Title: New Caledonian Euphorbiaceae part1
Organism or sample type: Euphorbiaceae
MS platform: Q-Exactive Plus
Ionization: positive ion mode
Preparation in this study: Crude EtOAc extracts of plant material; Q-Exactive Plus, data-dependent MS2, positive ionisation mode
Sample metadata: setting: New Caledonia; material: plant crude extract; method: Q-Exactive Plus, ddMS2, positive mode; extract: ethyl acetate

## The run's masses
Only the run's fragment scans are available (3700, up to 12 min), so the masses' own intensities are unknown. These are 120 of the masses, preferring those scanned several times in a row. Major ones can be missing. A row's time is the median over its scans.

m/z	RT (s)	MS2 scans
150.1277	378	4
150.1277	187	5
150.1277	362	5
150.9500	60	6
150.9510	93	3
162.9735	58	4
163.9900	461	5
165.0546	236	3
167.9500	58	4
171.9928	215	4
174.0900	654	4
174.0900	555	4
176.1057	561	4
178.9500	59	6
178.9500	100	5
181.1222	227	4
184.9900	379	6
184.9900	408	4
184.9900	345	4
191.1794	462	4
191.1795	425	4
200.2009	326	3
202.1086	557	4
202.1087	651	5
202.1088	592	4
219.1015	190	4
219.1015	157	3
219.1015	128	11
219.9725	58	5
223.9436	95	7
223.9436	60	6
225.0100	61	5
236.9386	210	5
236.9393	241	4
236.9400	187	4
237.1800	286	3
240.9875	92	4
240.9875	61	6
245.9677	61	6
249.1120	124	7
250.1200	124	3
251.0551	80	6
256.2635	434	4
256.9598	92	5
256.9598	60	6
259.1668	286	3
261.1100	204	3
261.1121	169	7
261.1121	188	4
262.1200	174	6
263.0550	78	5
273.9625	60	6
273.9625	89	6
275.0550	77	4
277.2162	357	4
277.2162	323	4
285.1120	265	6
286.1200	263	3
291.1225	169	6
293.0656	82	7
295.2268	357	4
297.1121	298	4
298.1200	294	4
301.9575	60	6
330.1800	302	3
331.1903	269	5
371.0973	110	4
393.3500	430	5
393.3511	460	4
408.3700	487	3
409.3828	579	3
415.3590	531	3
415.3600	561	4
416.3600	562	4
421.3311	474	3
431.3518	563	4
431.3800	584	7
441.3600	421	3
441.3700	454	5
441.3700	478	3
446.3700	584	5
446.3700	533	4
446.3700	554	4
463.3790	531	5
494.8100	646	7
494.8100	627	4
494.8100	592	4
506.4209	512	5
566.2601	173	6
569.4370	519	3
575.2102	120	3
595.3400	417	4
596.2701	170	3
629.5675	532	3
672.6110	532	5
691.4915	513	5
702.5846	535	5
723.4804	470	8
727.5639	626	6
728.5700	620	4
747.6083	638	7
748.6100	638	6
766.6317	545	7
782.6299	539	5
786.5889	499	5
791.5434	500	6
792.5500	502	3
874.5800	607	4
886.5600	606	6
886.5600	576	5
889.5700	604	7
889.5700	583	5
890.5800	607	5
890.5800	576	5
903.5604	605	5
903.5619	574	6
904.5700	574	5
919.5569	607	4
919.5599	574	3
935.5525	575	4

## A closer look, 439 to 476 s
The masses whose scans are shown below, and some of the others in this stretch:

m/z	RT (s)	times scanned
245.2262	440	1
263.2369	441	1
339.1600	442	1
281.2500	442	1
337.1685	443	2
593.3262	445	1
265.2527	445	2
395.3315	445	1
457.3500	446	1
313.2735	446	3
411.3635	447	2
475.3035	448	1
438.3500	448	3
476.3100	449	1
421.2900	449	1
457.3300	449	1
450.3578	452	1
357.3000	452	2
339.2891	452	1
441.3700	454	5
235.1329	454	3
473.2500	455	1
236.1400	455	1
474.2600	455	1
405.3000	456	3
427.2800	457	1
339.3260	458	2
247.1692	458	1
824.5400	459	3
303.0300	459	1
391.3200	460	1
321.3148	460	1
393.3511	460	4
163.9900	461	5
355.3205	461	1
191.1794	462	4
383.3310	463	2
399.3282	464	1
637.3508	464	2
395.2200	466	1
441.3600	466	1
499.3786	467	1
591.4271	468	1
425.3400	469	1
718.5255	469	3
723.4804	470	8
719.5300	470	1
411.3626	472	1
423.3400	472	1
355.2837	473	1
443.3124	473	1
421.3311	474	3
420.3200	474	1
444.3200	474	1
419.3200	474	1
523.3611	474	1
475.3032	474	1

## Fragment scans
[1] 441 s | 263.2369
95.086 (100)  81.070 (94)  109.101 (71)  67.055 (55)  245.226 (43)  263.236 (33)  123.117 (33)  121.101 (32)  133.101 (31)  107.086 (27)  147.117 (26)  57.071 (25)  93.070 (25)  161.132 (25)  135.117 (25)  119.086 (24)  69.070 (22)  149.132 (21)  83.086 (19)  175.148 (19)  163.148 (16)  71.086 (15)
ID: 2,4,6-Tri-tert-butylphenol, C18H30O, [M+H]+, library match (level 2). SMILES CC(C)(C)c1cc(C(C)(C)C)c(O)c(C(C)(C)C)c1. (Benzenoids / Benzene and substituted derivatives).
Annotated peaks:
- 263.236 = C18H31O+ precursor
- 245.226 = C18H29+ loss of H2O
- 175.148 = C13H19+ loss of C5H12O
- 163.148 = C12H19+ loss of C6H12O
- 161.132 = C12H17+ loss of C6H14O
- 149.132 = C11H17+ loss of C7H14O
- 147.117 = C11H15+ loss of C7H16O
- 135.117 = C10H15+ loss of C8H16O
- 133.101 = C10H13+ loss of C8H18O
- 123.117 = C9H15+ loss of C9H16O
- 121.101 = C9H13+ loss of C9H18O
- 119.086 = C9H11+ loss of C9H20O
- 109.101 = C8H13+ loss of C10H18O
- 107.086 = C8H11+ loss of C10H20O
- 95.086 = C7H11+ loss of C11H20O
- 93.070 = C7H9+ loss of C11H22O
- 83.086 = C6H11+ loss of C12H20O
- 81.070 = C6H9+ loss of C12H22O
- 69.070 = C5H9+ loss of C13H22O
- 67.055 = C5H7+ loss of C13H24O
- 57.071 = C4H9+

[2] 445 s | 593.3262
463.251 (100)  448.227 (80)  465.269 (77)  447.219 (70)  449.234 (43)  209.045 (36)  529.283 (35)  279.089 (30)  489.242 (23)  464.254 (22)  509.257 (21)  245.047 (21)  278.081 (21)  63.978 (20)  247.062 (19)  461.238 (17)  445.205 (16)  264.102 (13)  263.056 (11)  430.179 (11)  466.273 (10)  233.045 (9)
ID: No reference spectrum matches. No formula scored well.

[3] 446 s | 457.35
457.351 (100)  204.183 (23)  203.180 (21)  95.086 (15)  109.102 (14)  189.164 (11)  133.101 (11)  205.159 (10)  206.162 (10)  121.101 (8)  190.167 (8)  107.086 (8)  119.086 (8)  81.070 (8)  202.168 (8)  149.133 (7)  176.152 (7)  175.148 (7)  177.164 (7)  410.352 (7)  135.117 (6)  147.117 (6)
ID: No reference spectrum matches. No formula scored well. Fragments with one fitting formula: 149.133 C11H17+, 147.117 C11H15+, 135.117 C10H15+, 133.101 C10H13+, 121.101 C9H13+, 119.086 C9H11+, 109.102 C8H13+, 95.086 C7H11+.

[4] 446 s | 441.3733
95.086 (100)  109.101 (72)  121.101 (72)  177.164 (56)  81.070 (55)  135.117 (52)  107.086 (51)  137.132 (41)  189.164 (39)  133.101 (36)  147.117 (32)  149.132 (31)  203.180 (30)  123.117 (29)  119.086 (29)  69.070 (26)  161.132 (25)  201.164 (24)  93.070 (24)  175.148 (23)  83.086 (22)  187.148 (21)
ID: C30H48O2, [M+H]+: 22-Hydoxy-2-hopen-1-one or an isomer (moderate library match). OC(C)(C)C1CCC2(C)C1CCC1(C)C2CCC2C3(C)C(=O)C=CC(C)(C)C3CCC21C.
Annotated peaks:
- 203.180 = C15H23+
- 201.164 = C15H21+
- 189.164 = C14H21+
- 187.148 = C14H19+
- 177.164 = C13H21+
- 175.148 = C13H19+
- 161.132 = C12H17+
- 149.132 = C11H17+
- 147.117 = C11H15+
- 137.132 = C10H17+
- 135.117 = C10H15+
- 133.101 = C10H13+
- 123.117 = C9H15+
- 121.101 = C9H13+
- 119.086 = C9H11+
- 109.101 = C8H13+
- 107.086 = C8H11+
- 95.086 = C7H11+
- 93.070 = C7H9+
- 83.086 = C6H11+
- 81.070 = C6H9+
- 69.070 = C5H9+

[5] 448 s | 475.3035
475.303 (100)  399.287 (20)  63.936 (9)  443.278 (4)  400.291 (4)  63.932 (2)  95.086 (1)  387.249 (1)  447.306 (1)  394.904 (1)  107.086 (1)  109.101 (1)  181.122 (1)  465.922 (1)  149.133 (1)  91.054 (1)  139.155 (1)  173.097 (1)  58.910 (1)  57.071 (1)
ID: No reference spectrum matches. No formula scored well. Fragments with one fitting formula: 95.086 C7H11+.

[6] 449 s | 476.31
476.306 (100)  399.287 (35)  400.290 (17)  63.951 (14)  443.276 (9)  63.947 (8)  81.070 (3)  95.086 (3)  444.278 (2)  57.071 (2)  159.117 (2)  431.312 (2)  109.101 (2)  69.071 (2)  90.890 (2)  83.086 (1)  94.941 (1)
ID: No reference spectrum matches. No formula scored well. Fragments with one fitting formula: 95.086 C7H11+, 81.070 C6H9+.

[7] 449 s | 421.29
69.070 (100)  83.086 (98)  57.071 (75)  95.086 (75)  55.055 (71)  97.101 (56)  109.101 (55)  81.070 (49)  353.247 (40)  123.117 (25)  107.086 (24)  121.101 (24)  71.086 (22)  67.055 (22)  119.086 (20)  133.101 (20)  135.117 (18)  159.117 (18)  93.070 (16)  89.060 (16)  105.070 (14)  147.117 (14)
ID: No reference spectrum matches. No formula scored well. Fragments with one fitting formula: 159.117 C12H15+, 147.117 C11H15+, 135.117 C10H15+, 133.101 C10H13+, 123.117 C9H15+, 121.101 C9H13+, 119.086 C9H11+, 109.101 C8H13+, 107.086 C8H11+, 105.070 C8H9+, 97.101 C7H13+, 95.086 C7H11+, 93.070 C7H9+, 89.060 C4H9O2+, 83.086 C6H11+, 81.070 C6H9+.

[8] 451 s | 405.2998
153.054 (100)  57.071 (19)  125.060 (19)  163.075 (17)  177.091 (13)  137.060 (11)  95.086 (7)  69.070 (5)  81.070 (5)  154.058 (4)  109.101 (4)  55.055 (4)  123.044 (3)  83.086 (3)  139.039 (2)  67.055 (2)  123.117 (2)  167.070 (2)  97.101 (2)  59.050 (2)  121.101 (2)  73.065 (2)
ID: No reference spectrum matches. No formula scored well. Fragments with one fitting formula: 153.054 C8H9O3+, 125.060 C7H9O2+, 95.086 C7H11+.

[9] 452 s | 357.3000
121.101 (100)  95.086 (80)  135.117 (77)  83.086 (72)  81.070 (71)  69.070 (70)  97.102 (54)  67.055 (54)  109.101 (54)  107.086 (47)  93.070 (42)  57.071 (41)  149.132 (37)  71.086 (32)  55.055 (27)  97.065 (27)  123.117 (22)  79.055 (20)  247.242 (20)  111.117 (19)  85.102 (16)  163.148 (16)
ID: C21H40O4, seen as [M+H]+: MG 18:1. Class: monoacylglycerol.
Annotated peaks:
- 247.242 = C18H31+
- 163.148 = C12H19+
- 149.132 = C11H17+
- 135.117 = C10H15+
- 123.117 = C9H15+
- 121.101 = C9H13+
- 111.117 = C8H15+
- 109.101 = C8H13+
- 107.086 = C8H11+
- 97.102 = C7H13+
- 97.065 = C6H9O+
- 95.086 = C7H11+
- 93.070 = C7H9+
- 85.102 = C6H13+
- 83.086 = C6H11+
- 81.070 = C6H9+
- 79.055 = C6H7+
- 71.086 = C5H11+
- 69.070 = C5H9+
- 67.055 = C5H7+
- 57.071 = C4H9+
- 55.055 = C4H7+

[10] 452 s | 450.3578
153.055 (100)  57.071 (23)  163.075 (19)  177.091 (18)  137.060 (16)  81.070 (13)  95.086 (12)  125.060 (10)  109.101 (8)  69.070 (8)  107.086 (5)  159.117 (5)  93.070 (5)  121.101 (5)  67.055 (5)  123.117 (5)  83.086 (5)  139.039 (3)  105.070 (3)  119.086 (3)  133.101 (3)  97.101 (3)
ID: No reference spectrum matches. No formula scored well. Fragments with one fitting formula: 159.117 C12H15+, 153.055 C8H9O3+, 137.060 C8H9O2+, 125.060 C7H9O2+, 121.101 C9H13+, 109.101 C8H13+, 107.086 C8H11+, 95.086 C7H11+, 93.070 C7H9+, 69.070 C5H9+, 67.055 C5H7+.

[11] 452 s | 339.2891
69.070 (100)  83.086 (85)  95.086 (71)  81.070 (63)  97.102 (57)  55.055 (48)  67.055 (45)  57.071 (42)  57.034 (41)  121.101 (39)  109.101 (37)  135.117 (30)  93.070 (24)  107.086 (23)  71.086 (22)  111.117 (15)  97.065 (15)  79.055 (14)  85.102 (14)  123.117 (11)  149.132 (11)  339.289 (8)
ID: Elutes with scan 9, and together they fit one molecule, C21H40O4, as [M+H]+ there and [M+H-H2O]+ here. [M+H-H2O]+ of MG 18:1, C21H40O4; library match, given at the level the spectrum supports. Belongs to monoacylglycerol.
Annotated peaks:
- 339.289 = C21H39O3+ precursor
- 149.132 = C11H17+ loss of C10H22O3
- 135.117 = C10H15+
- 123.117 = C9H15+
- 121.101 = C9H13+
- 111.117 = C8H15+
- 109.101 = C8H13+
- 107.086 = C8H11+
- 97.102 = C7H13+
- 97.065 = C6H9O+
- 95.086 = C7H11+
- 93.070 = C7H9+
- 85.102 = C6H13+
- 83.086 = C6H11+
- 81.070 = C6H9+
- 79.055 = C6H7+
- 71.086 = C5H11+
- 69.070 = C5H9+
- 67.055 = C5H7+
- 57.071 = C4H9+
- 57.034 = C3H5O+
- 55.055 = C4H7+

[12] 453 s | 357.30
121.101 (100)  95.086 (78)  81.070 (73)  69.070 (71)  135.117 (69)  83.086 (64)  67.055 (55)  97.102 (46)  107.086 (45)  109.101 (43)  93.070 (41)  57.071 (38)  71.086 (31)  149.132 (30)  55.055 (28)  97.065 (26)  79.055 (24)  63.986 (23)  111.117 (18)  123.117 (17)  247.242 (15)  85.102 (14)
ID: MG 18:1, C21H40O4, [M+H]+ (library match). Class: monoacylglycerol.
Annotated peaks:
- 247.242 = C18H31+
- 149.132 = C11H17+
- 135.117 = C10H15+
- 123.117 = C9H15+
- 121.101 = C9H13+
- 111.117 = C8H15+
- 109.101 = C8H13+
- 107.086 = C8H11+
- 97.102 = C7H13+
- 97.065 = C6H9O+
- 95.086 = C7H11+
- 93.070 = C7H9+
- 85.102 = C6H13+
- 83.086 = C6H11+
- 81.070 = C6H9+
- 79.055 = C6H7+
- 71.086 = C5H11+
- 69.070 = C5H9+
- 67.055 = C5H7+
- 57.071 = C4H9+
- 55.055 = C4H7+

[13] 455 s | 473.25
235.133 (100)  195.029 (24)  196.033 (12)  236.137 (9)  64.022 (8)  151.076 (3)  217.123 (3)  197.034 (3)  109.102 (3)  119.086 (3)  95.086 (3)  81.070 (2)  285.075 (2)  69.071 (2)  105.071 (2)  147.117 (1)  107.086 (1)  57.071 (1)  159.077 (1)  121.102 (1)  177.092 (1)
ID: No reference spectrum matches. No formula scored well.

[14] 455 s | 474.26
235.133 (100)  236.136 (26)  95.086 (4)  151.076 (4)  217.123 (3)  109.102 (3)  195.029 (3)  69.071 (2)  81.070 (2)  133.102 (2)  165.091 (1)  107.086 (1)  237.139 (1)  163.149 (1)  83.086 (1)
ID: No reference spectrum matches. No formula scored well.

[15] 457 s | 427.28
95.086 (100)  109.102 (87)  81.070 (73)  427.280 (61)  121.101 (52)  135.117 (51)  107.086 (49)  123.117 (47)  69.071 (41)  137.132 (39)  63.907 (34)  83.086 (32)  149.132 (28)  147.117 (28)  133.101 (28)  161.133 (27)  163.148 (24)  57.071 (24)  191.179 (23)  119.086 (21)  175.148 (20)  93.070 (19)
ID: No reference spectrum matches. No formula scored well. Fragments with one fitting formula: 161.133 C12H17+, 149.132 C11H17+, 147.117 C11H15+, 137.132 C10H17+, 135.117 C10H15+, 133.101 C10H13+, 123.117 C9H15+, 121.101 C9H13+, 119.086 C9H11+, 109.102 C8H13+, 107.086 C8H11+, 95.086 C7H11+, 93.070 C7H9+, 83.086 C6H11+, 81.070 C6H9+.

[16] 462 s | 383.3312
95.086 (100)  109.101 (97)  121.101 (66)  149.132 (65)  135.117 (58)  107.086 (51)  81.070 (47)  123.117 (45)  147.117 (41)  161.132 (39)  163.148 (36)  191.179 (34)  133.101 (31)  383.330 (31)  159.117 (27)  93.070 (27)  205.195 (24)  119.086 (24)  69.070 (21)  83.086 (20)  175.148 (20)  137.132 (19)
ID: Neutral formula C27H44O2 ([M+H-H2O]+); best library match 24-oxocholesterol (LMST01010133), SMILES CC(C)C(=O)CCC(C)C1CCC2C3CC=C4CC(O)CCC4(C)C3CCC12C. Compound class: Lipids and lipid-like molecules / Steroids and steroid derivatives.
Annotated peaks:
- 383.330 = C27H43O+ precursor
- 175.148 = C13H19+
- 163.148 = C12H19+
- 161.132 = C12H17+
- 159.117 = C12H15+
- 149.132 = C11H17+
- 147.117 = C11H15+
- 137.132 = C10H17+
- 135.117 = C10H15+
- 133.101 = C10H13+
- 123.117 = C9H15+
- 121.101 = C9H13+
- 119.086 = C9H11+
- 109.101 = C8H13+
- 107.086 = C8H11+
- 95.086 = C7H11+
- 93.070 = C7H9+
- 83.086 = C6H11+
- 81.070 = C6H9+
- 69.070 = C5H9+

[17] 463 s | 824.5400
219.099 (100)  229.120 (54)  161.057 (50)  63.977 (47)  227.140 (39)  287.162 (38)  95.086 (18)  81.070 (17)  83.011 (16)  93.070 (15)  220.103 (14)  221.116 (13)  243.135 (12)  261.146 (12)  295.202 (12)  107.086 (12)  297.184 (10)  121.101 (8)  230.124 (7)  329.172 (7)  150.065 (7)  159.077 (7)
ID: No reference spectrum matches. No formula scored well. Fragments with one fitting formula: 159.077 C6H11N2O3+, 121.101 C9H13+, 107.086 C8H11+, 95.086 C7H11+, 93.070 C7H9+, 81.070 C6H9+.

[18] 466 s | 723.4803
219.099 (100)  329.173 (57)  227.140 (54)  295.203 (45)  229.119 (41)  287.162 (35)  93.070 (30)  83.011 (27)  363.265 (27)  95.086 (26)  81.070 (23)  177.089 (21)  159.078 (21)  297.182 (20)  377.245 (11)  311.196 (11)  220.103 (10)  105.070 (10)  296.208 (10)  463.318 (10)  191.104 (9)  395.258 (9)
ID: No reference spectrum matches. No formula scored well. Fragments with one fitting formula: 95.086 C7H11+, 93.070 C7H9+, 81.070 C6H9+.

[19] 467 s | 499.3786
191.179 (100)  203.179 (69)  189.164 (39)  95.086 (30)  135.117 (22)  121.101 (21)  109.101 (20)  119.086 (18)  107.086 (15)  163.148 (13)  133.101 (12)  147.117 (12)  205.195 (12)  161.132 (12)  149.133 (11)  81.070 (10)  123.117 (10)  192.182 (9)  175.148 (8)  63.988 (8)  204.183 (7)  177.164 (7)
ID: C32H50O4, seen as [M+H]+. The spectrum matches Ursolic acid 3-acetate, CC(=O)OC1CCC2(C)C(CCC3(C)C2CC=C2C4C(C)C(C)CCC4(C(=O)O)CCC23C)C1(C)C (MSI level 2). Ambiguous: Oleanolic acid 3-acetate (CC(=O)OC1CCC2(C)C(CCC3(C)C2CC=C2C4CC(C)(C)CCC4(C(=O)O)CCC23C)C1(C)C) fits too. Class: Lipids and lipid-like molecules / Prenol lipids.
Annotated peaks:
- 205.195 = C15H25+
- 203.179 = C15H23+
- 191.179 = C14H23+
- 189.164 = C14H21+
- 177.164 = C13H21+
- 175.148 = C13H19+
- 163.148 = C12H19+
- 161.132 = C12H17+
- 149.133 = C11H17+
- 147.117 = C11H15+
- 135.117 = C10H15+
- 133.101 = C10H13+
- 123.117 = C9H15+
- 121.101 = C9H13+
- 119.086 = C9H11+
- 109.101 = C8H13+
- 107.086 = C8H11+
- 95.086 = C7H11+
- 81.070 = C6H9+

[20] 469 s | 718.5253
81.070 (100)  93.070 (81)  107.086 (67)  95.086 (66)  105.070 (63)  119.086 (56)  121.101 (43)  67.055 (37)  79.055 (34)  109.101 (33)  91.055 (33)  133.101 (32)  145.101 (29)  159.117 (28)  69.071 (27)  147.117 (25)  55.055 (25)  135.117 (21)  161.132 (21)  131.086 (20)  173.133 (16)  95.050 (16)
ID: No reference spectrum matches. No formula scored well. Fragments with one fitting formula: 173.133 C13H17+, 161.132 C12H17+, 159.117 C12H15+, 147.117 C11H15+, 145.101 C11H13+, 135.117 C10H15+, 133.101 C10H13+, 131.086 C10H11+, 121.101 C9H13+, 119.086 C9H11+, 109.101 C8H13+, 107.086 C8H11+, 105.070 C8H9+, 95.086 C7H11+, 95.050 C6H7O+, 93.070 C7H9+, 91.055 C7H7+.

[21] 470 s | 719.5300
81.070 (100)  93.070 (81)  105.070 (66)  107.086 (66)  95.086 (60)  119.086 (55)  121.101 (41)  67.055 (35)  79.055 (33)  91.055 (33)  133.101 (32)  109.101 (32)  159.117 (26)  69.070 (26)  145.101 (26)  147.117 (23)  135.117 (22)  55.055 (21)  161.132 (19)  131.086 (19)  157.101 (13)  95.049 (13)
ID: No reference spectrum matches. No formula scored well. Fragments with one fitting formula: 161.132 C12H17+, 159.117 C12H15+, 157.101 C12H13+, 147.117 C11H15+, 145.101 C11H13+, 135.117 C10H15+, 133.101 C10H13+, 131.086 C10H11+, 121.101 C9H13+, 119.086 C9H11+, 109.101 C8H13+, 107.086 C8H11+, 105.070 C8H9+, 95.086 C7H11+, 95.049 C6H7O+, 93.070 C7H9+, 91.055 C7H7+, 81.070 C6H9+, 79.055 C6H7+.

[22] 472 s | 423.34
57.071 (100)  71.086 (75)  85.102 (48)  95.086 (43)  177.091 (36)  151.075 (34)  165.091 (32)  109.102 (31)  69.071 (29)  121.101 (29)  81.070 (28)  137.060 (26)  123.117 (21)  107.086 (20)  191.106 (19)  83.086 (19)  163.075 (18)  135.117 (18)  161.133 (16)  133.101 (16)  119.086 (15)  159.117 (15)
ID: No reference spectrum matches. No formula scored well. Fragments with one fitting formula: 165.091 C10H13O2+, 161.133 C12H17+, 159.117 C12H15+, 137.060 C8H9O2+, 135.117 C10H15+, 133.101 C10H13+, 123.117 C9H15+, 121.101 C9H13+, 119.086 C9H11+, 109.102 C8H13+, 107.086 C8H11+, 95.086 C7H11+, 85.102 C6H13+, 83.086 C6H11+, 81.070 C6H9+.

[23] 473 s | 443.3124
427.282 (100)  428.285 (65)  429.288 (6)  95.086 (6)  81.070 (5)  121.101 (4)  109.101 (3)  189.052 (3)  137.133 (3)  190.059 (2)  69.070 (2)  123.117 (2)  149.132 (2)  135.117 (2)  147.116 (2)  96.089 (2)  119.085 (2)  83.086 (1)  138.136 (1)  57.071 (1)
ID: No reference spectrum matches. No formula scored well. Fragments with one fitting formula: 95.086 C7H11+, 81.070 C6H9+.

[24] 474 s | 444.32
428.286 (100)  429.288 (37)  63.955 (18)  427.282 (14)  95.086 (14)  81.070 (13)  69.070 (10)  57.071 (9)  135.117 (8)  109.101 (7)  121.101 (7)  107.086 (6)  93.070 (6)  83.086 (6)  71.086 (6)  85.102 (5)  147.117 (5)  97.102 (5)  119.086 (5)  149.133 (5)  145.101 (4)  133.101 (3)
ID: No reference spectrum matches. No formula scored well. Fragments with one fitting formula: 147.117 C11H15+, 135.117 C10H15+, 121.101 C9H13+, 119.086 C9H11+, 109.101 C8H13+, 107.086 C8H11+, 97.102 C7H13+, 95.086 C7H11+, 93.070 C7H9+, 85.102 C6H13+, 83.086 C6H11+, 81.070 C6H9+, 71.086 C5H11+.

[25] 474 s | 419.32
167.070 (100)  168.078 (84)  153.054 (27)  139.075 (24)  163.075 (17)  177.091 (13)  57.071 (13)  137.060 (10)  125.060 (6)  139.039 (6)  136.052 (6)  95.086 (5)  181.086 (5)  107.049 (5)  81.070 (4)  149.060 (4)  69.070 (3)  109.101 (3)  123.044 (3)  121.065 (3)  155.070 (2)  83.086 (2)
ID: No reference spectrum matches. No formula scored well. Fragments with one fitting formula: 153.054 C8H9O3+, 139.039 C7H7O3+, 125.060 C7H9O2+, 107.049 C7H7O+, 95.086 C7H11+.

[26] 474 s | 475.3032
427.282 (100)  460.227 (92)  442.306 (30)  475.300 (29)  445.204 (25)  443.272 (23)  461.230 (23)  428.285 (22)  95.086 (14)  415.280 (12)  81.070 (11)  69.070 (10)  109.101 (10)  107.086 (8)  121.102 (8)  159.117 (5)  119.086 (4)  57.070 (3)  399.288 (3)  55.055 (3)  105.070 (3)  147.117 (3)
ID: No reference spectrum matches. No formula scored well. Fragments with one fitting formula: 121.102 C9H13+, 109.101 C8H13+, 107.086 C8H11+, 95.086 C7H11+, 81.070 C6H9+, 69.070 C5H9+.

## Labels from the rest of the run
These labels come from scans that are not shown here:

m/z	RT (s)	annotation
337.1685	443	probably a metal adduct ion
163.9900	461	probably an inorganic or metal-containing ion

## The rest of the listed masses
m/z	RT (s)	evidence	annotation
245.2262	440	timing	probably [M+H-H2O]+ of the molecule that gives 263.2369 (putatively 2,4,6-Tri-tert-butylphenol), usually a lab contaminant
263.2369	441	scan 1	putatively 2,4,6-Tri-tert-butylphenol, C18H30O [M+H]+, usually a lab contaminant
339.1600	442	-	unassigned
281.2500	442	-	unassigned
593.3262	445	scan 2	unassigned
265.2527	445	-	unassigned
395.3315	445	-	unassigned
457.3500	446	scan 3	unassigned
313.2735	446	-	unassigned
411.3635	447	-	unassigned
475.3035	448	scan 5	unassigned
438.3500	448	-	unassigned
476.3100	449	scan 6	unassigned
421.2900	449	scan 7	unassigned
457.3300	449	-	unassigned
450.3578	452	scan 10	unassigned
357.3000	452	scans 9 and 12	putatively MG 18:1, C21H40O4 [M+H]+
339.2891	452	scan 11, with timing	probably [M+H-H2O]+ of the molecule that gives 357.3000 (putatively MG 18:1)
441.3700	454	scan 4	tentatively 22-Hydoxy-2-hopen-1-one or an isomer, C30H48O2 [M+H]+
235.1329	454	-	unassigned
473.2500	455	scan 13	unassigned
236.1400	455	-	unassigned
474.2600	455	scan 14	unassigned
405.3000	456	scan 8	unassigned
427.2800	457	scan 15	unassigned
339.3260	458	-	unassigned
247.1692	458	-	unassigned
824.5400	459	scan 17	unassigned
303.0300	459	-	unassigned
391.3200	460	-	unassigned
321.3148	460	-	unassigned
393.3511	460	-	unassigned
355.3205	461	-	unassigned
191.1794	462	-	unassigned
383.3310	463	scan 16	putatively 24-oxocholesterol (LMST01010133), C27H44O2 [M+H-H2O]+
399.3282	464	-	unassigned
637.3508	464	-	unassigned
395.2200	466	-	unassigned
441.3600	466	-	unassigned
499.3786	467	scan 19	putatively Ursolic acid 3-acetate or an isomer, C32H50O4 [M+H]+
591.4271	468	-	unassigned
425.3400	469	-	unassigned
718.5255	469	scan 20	unassigned
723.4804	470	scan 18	unassigned
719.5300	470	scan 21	unassigned
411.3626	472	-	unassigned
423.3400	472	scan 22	unassigned
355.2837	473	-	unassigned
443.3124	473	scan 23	unassigned
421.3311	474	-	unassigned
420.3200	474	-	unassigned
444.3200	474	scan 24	unassigned
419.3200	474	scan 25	unassigned
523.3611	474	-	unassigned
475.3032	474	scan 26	unassigned

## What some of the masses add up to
- At 441 s, 2 masses probably come from one molecule, putatively 2,4,6-Tri-tert-butylphenol (C18H30O), usually a lab contaminant: 263.2369 [M+H]+ and 245.2262 [M+H-H2O]+.
- At 452 s, 2 masses probably come from one molecule, putatively MG 18:1 (C21H40O4): 357.3000 [M+H]+ and 339.2891 [M+H-H2O]+.